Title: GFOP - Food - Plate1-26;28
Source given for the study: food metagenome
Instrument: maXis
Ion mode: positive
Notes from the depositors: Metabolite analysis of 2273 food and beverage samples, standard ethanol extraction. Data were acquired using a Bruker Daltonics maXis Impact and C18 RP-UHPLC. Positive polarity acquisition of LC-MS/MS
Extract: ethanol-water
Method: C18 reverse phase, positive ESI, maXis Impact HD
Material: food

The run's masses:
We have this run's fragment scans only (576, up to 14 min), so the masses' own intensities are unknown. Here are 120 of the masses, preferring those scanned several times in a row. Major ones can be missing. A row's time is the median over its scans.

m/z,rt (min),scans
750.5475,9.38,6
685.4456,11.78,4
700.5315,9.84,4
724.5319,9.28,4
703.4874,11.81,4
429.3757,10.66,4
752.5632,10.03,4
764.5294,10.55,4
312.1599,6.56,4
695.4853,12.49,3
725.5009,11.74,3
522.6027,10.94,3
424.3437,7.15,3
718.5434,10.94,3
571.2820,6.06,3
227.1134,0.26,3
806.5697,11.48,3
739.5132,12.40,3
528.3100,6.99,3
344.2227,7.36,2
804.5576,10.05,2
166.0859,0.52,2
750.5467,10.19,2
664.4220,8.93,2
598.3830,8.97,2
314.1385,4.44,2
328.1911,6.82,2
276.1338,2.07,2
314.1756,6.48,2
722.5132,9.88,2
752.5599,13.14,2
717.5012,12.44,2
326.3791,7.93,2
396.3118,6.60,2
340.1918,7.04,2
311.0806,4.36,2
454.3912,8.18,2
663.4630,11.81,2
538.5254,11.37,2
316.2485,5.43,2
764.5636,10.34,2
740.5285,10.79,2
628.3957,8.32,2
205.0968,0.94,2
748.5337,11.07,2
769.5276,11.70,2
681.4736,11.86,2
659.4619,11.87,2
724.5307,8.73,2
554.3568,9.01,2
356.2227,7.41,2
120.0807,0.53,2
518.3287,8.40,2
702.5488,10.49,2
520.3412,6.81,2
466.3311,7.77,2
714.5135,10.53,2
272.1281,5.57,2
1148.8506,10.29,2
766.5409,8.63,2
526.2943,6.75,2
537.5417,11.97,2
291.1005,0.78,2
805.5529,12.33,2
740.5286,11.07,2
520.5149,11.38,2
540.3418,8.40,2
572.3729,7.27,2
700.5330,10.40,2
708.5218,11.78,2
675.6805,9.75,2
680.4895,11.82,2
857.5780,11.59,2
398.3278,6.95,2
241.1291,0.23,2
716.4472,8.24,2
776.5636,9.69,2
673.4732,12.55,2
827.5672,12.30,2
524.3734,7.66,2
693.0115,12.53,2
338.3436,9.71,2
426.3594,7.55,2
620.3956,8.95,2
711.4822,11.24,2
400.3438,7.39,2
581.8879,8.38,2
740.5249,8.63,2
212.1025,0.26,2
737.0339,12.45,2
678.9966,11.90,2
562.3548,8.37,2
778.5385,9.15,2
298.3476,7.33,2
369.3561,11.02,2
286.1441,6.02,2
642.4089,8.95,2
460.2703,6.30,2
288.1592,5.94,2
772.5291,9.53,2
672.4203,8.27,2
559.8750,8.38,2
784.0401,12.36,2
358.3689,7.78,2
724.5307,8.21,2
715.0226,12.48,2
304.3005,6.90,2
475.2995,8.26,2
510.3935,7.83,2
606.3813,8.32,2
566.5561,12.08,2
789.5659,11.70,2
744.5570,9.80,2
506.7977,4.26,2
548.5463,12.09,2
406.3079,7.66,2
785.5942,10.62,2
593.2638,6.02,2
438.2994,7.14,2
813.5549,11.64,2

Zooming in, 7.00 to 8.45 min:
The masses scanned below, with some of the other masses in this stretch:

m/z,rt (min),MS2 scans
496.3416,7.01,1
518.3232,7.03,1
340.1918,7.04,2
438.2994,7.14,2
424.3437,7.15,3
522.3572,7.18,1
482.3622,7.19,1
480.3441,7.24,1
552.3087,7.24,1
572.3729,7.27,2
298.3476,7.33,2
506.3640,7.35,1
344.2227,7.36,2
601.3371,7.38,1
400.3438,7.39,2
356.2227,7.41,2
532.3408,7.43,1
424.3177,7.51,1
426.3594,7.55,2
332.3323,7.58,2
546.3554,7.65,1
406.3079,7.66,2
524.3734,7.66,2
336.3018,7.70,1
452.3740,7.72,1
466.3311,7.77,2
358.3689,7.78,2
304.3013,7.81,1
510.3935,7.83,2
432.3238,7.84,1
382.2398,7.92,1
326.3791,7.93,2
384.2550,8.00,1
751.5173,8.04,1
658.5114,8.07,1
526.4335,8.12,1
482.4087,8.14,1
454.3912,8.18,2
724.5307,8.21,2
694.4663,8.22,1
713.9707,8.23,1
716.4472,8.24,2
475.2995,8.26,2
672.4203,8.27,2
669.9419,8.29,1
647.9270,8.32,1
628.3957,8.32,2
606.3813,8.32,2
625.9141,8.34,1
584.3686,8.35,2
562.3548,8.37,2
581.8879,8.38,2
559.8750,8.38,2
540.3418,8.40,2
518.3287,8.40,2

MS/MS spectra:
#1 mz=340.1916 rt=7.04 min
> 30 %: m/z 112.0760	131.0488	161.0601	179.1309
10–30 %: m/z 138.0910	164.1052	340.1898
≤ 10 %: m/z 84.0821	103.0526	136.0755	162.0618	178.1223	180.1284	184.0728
Composition C21H26NO3+; not identified further. Likely class: Benzodioxoles.
Assigned peaks: 340.1898 C21H26NO3+ (precursor); 178.1223 C11H16NO+ (loss of C10H10O2); 161.0601 C10H9O2+ (loss of C11H17NO); 138.0910 C8H12NO+; 136.0755 C8H10NO+; 131.0488 C9H7O+; 112.0760 C6H10NO+; 103.0526 C8H7+; 84.0821 C5H10N+

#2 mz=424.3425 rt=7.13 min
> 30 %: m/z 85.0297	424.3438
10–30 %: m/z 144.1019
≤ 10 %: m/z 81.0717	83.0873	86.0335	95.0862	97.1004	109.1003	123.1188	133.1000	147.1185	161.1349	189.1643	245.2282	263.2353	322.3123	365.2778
[M]+ of CAR 18:2, C25H46NO4.
Assigned peaks: 424.3438 C25H46NO4+ (precursor); 322.3123 C21H40NO+ (loss of C4H6O3); 263.2353 C18H31O+ (loss of C7H15NO3); 245.2282 C18H29+ (loss of C7H17NO4); 189.1643 C14H21+; 147.1185 C11H15+; 144.1019 C7H14NO2+; 109.1003 C8H13+; 95.0862 C7H11+; 85.0297 C4H5O2+

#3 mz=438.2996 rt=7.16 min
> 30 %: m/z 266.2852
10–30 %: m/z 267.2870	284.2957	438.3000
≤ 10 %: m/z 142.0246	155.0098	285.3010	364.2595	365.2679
C21H44NO6P, [M+H]+: LPE O-16:1 or an isomer (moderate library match). Compound class: ether lysophosphatidylethanolamine.
Assigned peaks: 438.3000 C21H45NO6P+ (precursor); 364.2595 C18H39NO4P+ (loss of C3H6O2); 284.2957 C18H38NO+ (loss of C3H7O5P); 266.2852 C18H36N+ (loss of C3H9O6P); 155.0098 C3H8O5P+; 142.0246 C2H9NO4P+

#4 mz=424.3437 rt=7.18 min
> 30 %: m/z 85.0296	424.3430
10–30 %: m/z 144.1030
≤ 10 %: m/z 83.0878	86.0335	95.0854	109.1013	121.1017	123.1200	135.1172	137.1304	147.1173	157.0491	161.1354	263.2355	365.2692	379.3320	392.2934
acylcarnitine; CAR 18:2; C25H45NO4; [M+H]+.
Assigned peaks: 424.3430 C25H46NO4+ (precursor); 147.1173 C11H15+; 144.1030 C7H14NO2+; 135.1172 C10H15+; 121.1017 C9H13+; 109.1013 C8H13+; 95.0854 C7H11+; 85.0296 C4H5O2+

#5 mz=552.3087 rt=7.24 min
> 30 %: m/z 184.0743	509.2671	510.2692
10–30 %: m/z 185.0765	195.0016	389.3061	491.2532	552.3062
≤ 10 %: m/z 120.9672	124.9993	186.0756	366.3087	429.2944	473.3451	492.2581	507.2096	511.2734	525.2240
A weak lead: LPE 22:4, C27H48NO7P, [M+Na]+.
Assigned peaks: 552.3062 C27H48NNaO7P+ (precursor); 509.2671 C25H43NaO7P+ (loss of C2H5N); 491.2532 C25H41NaO6P+ (loss of C2H7NO); 195.0016 C3H9NaO6P+; 120.9672 C2H2O4P+

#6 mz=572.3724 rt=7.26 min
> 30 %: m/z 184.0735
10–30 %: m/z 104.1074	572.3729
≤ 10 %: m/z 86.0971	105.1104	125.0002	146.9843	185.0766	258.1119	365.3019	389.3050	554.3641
A weak lead: LPC 22:4, C30H54NO7P, [M+H]+.
Assigned peaks: 572.3729 C30H55NO7P+ (precursor); 184.0735 C5H15NO4P+; 104.1074 C5H14NO+

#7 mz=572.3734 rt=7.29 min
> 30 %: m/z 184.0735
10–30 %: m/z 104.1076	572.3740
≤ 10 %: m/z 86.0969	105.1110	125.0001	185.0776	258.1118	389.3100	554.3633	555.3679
LPC 22:4, C30H54NO7P, [M+H]+; lysophosphatidylcholine by its class-specific fragments. The chain is known only by its carbons and double bonds.
Assigned peaks: 572.3740 C30H55NO7P+ (precursor); 184.0735 C5H15NO4P+; 125.0001 C2H6O4P+; 104.1076 C5H14NO+

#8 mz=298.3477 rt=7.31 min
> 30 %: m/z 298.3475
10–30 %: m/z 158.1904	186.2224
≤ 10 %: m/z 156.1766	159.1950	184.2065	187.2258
Composition C20H44N+; not identified further. Likely class: Organonitrogen compounds.
Assigned peaks: 298.3475 C20H44N+ (precursor); 186.2224 C12H28N+ (loss of C8H16); 184.2065 C12H26N+ (loss of C8H18); 158.1904 C10H24N+ (loss of C10H20)

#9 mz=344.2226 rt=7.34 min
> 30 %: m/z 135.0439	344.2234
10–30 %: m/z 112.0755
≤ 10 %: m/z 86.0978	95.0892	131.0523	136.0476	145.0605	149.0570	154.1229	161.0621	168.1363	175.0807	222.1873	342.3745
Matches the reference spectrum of Piperolein B. Formula C21H29NO3, ion [M+H]+, structure O=C(CCCCCCC=Cc1ccc2c(c1)OCO2)N1CCCCC1. Isomers are not excluded.
Assigned peaks: 344.2234 C21H30NO3+ (precursor); 222.1873 C14H24NO+ from *C=CCCCCCCC(=O)N1CCCCC1; 154.1229 C9H16NO+ from *CCCC(=O)N1CCCCC1; 135.0439 C8H7O2+; 112.0755 C6H10NO+ from *C(=O)N1CCCCC1; 86.0978 C5H12N+ from *N1CCCCC1

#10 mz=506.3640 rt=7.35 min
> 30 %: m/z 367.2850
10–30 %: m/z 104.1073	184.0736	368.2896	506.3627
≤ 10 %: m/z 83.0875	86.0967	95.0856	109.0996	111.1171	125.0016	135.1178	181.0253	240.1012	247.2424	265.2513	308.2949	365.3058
Composition C26H53NO6P+; not identified further.

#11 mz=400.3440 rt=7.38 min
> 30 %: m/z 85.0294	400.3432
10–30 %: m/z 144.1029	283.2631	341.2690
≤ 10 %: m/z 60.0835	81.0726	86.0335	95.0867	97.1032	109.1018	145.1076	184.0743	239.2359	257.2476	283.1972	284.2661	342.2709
acylcarnitine; CAR 16:0; C23H45NO4; [M+H]+. The spectrum gives chain length, not branching or attachment site.
Assigned peaks: 400.3432 C23H46NO4+ (precursor); 341.2690 C20H37O4+ (loss of C3H9N); 283.2631 C18H35O2+ (loss of C5H11NO2); 239.2359 C16H31O+ (loss of C7H15NO3); 144.1029 C7H14NO2+; 85.0294 C4H5O2+

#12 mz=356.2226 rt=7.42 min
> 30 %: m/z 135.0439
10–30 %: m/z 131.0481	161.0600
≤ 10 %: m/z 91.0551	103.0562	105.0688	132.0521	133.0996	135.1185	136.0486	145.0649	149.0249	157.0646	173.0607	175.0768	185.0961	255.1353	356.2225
Composition C22H30NO3+; not identified further. Likely class: Benzodioxoles.
Assigned peaks: 356.2225 C22H30NO3+ (precursor); 173.0607 C11H9O2+ (loss of C11H21NO); 161.0600 C10H9O2+ (loss of C12H21NO); 145.0649 C10H9O+; 135.0439 C8H7O2+; 131.0481 C9H7O+

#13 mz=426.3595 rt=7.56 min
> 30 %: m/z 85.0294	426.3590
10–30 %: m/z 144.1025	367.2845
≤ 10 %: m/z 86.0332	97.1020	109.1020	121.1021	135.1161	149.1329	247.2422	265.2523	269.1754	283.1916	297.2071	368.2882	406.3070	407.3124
Level 3: CAR 18:1 | C25H47NO4 | [M+H]+. The chain is known only by its carbons and double bonds.
Assigned peaks: 426.3590 C25H48NO4+ (precursor); 367.2845 C22H39O4+ (loss of C3H9N); 265.2523 C18H33O+ (loss of C7H15NO3); 144.1025 C7H14NO2+; 85.0294 C4H5O2+

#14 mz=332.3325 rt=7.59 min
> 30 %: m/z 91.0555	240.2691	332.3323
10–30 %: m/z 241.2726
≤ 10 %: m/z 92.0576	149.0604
Composition C23H42N+; not identified further. Likely class: Benzene and substituted derivatives.
Assigned peaks: 332.3323 C23H42N+ (precursor); 240.2691 C16H34N+ (loss of C7H8); 91.0555 C7H7+

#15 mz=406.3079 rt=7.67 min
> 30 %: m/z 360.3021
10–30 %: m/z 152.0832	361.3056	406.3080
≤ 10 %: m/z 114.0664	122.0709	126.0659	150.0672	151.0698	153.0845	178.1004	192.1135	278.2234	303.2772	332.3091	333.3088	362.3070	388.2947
Likely formula C23H39N3O3 ([M+H]+, ion C23H40N3O3+).
Assigned peaks: 406.3080 C23H40N3O3+ (precursor); 360.3021 C22H38N3O+ (loss of CH2O2); 150.0672 C7H8N3O+; 126.0659 C5H8N3O+

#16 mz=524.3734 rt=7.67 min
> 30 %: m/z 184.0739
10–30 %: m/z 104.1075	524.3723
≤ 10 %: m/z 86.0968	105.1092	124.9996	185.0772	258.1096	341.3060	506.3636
Fragments are those of a lysophosphatidylcholine. Mass fits LPC 18:0, C26H54NO7P, as [M+H]+. The spectrum gives chain length, not branching or attachment site.
Assigned peaks: 524.3723 C26H55NO7P+ (precursor); 506.3636 C26H53NO6P+ (loss of H2O); 341.3060 C21H41O3+ (loss of C5H14NO4P); 124.9996 C2H6O4P+; 104.1075 C5H14NO+

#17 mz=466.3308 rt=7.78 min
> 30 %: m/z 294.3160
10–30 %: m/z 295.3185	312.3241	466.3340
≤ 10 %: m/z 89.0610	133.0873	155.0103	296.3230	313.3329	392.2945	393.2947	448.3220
Likely formula C23H48NO6P ([M+H]+, ion C23H49NO6P+). Likely class: Glycerophospholipids.
Candidates for C23H48NO6P [M+H]+, with the chance of each: CCCCCCCCC=CCCCCCCCCNCCOP(=O)(O)OCC(O)CO (in silico), p=9%; none of these, p=91%
Assigned peaks: 466.3340 C23H49NO6P+ (precursor); 448.3220 C23H47NO5P+ (loss of H2O); 392.2945 C20H43NO4P+ (loss of C3H6O2); 312.3241 C20H42NO+ (loss of C3H7O5P); 294.3160 C20H40N+ (loss of C3H9O6P); 155.0103 C3H8O5P+

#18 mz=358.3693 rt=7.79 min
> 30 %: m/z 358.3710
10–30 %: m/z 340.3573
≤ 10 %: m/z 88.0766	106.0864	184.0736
Composition C22H48NO2+; not identified further.
Assigned peaks: 358.3710 C22H48NO2+ (precursor); 340.3573 C22H46NO+ (loss of H2O)

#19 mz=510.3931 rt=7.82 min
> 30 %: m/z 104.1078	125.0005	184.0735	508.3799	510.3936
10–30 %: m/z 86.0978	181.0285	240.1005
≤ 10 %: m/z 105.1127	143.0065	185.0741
Likely formula C26H56NO6P ([M+H]+, ion C26H57NO6P+). Likely class: Glycerophospholipids.
Assigned peaks: 510.3936 C26H57NO6P+ (precursor); 184.0735 C5H15NO4P+; 125.0005 C2H6O4P+; 104.1078 C5H14NO+; 86.0978 C5H12N+

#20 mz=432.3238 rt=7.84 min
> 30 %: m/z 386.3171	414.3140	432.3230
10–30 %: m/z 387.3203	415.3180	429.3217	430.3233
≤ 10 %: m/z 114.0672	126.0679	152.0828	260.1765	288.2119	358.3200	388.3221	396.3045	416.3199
Ion formula probably C25H42N3O3+.
Assigned peaks: 432.3230 C25H42N3O3+ (precursor); 414.3140 C25H40N3O2+ (loss of H2O); 396.3045 C25H38N3O+ (loss of 2 H2O); 386.3171 C24H40N3O+ (loss of CH2O2); 358.3200 C23H40N3+ (loss of C2H2O3); 152.0828 C7H10N3O+; 114.0672 C4H8N3O+

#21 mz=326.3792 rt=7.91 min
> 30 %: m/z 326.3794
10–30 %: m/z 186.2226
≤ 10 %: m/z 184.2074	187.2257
[M]+ of C22H48N: Didecyl-dimethylammonium, CCCCCCCCCC[N+](C)(C)CCCCCCCCCC, or an isomer much like it.
Assigned peaks: 326.3794 C22H48N+ (precursor); 186.2226 C12H28N+ (loss of C10H20); 184.2074 C12H26N+ (loss of C10H22)

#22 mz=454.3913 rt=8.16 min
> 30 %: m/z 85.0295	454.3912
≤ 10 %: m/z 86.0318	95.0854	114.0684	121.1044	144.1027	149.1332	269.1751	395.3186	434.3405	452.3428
[M+H]+ of CAR 20:1, C27H51NO4 (rule-based lipid annotation).
Assigned peaks: 454.3912 C27H52NO4+ (precursor); 395.3186 C24H43O4+ (loss of C3H9N); 269.1751 C15H25O4+ (loss of C12H27N); 149.1332 C11H17+; 144.1027 C7H14NO2+; 95.0854 C7H11+; 85.0295 C4H5O2+

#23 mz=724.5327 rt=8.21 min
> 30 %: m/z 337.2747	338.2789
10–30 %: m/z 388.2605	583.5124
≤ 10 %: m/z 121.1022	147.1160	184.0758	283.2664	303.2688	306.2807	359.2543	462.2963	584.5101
Likely formula C41H74NO7P ([M+H]+, ion C41H75NO7P+). Likely class: Glycerophospholipids.
Assigned peaks: 583.5124 C39H67O3+ (loss of C2H8NO4P); 462.2963 C23H45NO6P+; 359.2543 C23H35O3+; 337.2747 C21H37O3+; 306.2807 C20H36NO+; 303.2688 C21H35O+; 184.0758 C12H10NO+; 147.1160 C11H15+

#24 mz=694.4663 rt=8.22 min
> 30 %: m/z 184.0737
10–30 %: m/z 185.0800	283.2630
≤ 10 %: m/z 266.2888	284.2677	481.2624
Likely formula C35H68NO10P ([M+H]+, ion C35H69NO10P+).
Candidates for C35H69NO10P [M]+, with the chance of each: CCCCCCCCCCCC(=O)OC1C(COP(=O)(O)OCC[N+](C)(C)C)OC(OC)C1OC(=O)CCCCCCCCCCC, p=16%; none of these, p=84%
Assigned peaks: 283.2630 C18H35O2+; 185.0800 C9H13O4+; 184.0737 C5H15NO4P+

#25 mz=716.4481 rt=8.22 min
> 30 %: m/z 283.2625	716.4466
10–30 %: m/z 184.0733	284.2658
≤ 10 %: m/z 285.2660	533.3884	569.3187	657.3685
Appears at about the same time as scan 24, and the two masses fit one molecule, C35H68NO10P, as [M+H]+ there and [M+Na]+ here. Likely the lipid PS 29:0 (C35H68NO10P, [M+Na]+). Another ion of the same compound would help confirm this.
Assigned peaks: 716.4466 C35H68NNaO10P+ (precursor); 657.3685 C32H59NaO10P+ (loss of C3H9N); 569.3187 C28H51NaO8P+ (loss of C7H17NO2); 283.2625 C18H35O2+

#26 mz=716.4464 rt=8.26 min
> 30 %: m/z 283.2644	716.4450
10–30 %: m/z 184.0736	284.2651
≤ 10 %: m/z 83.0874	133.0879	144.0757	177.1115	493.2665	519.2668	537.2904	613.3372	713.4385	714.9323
Elutes with scan 24, and the two masses fit one molecule, C35H68NO10P, as [M+H]+ there and [M+Na]+ here. A weak lead: PS 29:0, C35H68NO10P, [M+Na]+. Another ion of the same compound would help confirm this.
Assigned peaks: 716.4450 C35H68NNaO10P+ (precursor); 283.2644 C18H35O2+

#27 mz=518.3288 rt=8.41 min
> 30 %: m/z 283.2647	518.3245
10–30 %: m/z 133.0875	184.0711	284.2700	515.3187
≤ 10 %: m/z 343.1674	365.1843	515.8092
Tentative formulas, best first: C33H44NO4+ 0.32. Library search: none.

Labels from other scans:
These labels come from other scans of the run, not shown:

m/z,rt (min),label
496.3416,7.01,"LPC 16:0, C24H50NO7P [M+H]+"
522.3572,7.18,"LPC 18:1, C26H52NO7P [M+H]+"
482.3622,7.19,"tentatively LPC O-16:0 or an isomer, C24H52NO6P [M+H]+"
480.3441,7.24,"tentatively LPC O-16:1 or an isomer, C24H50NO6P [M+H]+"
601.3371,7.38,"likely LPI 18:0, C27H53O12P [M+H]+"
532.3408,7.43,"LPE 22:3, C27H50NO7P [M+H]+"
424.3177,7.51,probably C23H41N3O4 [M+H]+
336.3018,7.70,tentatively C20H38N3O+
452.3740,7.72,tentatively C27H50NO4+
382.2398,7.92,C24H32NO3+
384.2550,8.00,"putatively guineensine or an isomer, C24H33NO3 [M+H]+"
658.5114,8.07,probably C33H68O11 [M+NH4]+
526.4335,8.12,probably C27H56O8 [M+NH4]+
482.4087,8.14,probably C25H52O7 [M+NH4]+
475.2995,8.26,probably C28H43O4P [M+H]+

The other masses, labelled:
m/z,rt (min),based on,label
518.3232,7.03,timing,probably [M+Na]+ of the molecule that gives 496.3416 (LPC 16:0)
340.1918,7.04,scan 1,C21H26NO3+
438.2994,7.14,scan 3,"tentatively LPE O-16:1 or an isomer, C21H44NO6P [M+H]+"
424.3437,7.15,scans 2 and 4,"CAR 18:2, C25H46NO4 [M]+"
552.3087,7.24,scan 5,"tentatively LPE 22:4, C27H48NO7P [M+Na]+"
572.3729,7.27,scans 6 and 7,"LPC 22:4, C30H54NO7P [M+H]+"
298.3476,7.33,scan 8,C20H44N+
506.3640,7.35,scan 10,probably C26H53NO6P+
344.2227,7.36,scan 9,"putatively Piperolein B, C21H29NO3 [M+H]+"
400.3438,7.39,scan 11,"CAR 16:0, C23H45NO4 [M+H]+"
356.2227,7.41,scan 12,C22H30NO3+
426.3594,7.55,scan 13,"CAR 18:1, C25H47NO4 [M+H]+"
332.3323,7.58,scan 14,C23H42N+
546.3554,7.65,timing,probably [M+Na]+ of the molecule that gives 524.3734 (LPC 18:0)
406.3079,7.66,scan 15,probably C23H39N3O3 [M+H]+
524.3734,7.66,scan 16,"LPC 18:0, C26H54NO7P [M+H]+"
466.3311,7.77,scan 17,probably C23H48NO6P [M+H]+
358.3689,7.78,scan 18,C22H48NO2+
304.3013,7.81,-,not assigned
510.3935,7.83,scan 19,probably C26H56NO6P [M+H]+
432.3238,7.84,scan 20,tentatively C25H42N3O3+
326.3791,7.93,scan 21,"Didecyl-dimethylammonium or an isomer, C22H48N [M]+, usually a lab contaminant"
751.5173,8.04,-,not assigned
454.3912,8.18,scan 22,"CAR 20:1, C27H51NO4 [M+H]+"
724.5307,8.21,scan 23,probably C41H74NO7P [M+H]+
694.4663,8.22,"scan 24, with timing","probably [M+H]+ of the molecule that gives 716.4472 (likely PS 29:0), though it lies in a PEG-type series"
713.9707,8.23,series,"probably a PEG-type polymer or detergent, in a series 44.026 Da apart in neutral mass"
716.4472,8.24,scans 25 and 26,"likely PS 29:0, C35H68NO10P [M+Na]+, though it lies in a PEG-type series"
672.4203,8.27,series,"probably a PEG-type polymer or detergent, in a series 44.026 Da apart in neutral mass"
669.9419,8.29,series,"probably a PEG-type polymer or detergent, in a series 44.026 Da apart in neutral mass"
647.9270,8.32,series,"probably a PEG-type polymer or detergent, in a series 44.026 Da apart in neutral mass"
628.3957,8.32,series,"probably a PEG-type polymer or detergent, in a series 44.026 Da apart in neutral mass"
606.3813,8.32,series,"probably a PEG-type polymer or detergent, in a series 44.026 Da apart in neutral mass"
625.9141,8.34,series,"probably a PEG-type polymer or detergent, in a series 44.026 Da apart in neutral mass"
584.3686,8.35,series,"probably a PEG-type polymer or detergent, in a series 44.026 Da apart in neutral mass"
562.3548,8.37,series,"probably a PEG-type polymer or detergent, in a series 44.026 Da apart in neutral mass"
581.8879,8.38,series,"probably a PEG-type polymer or detergent, in a series 44.026 Da apart in neutral mass"
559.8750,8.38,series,"probably a PEG-type polymer or detergent, in a series 44.026 Da apart in neutral mass"
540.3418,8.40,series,"probably a PEG-type polymer or detergent, in a series 44.026 Da apart in neutral mass"
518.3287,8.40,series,"probably a PEG-type polymer or detergent, in a series 44.026 Da apart in neutral mass"

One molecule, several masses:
- At 7.01 min, 2 masses probably come from one molecule, LPC 16:0 (C24H50NO7P): 496.3416 [M+H]+ and 518.3232 [M+Na]+.
- At 7.66 min, 2 masses probably come from one molecule, LPC 18:0 (C26H54NO7P): 524.3734 [M+H]+ and 546.3554 [M+Na]+.
- At 8.24 min, 2 masses probably come from one molecule, likely PS 29:0 (C35H68NO10P), though it lies in a PEG-type series: 716.4472 [M+Na]+ and 694.4663 [M+H]+.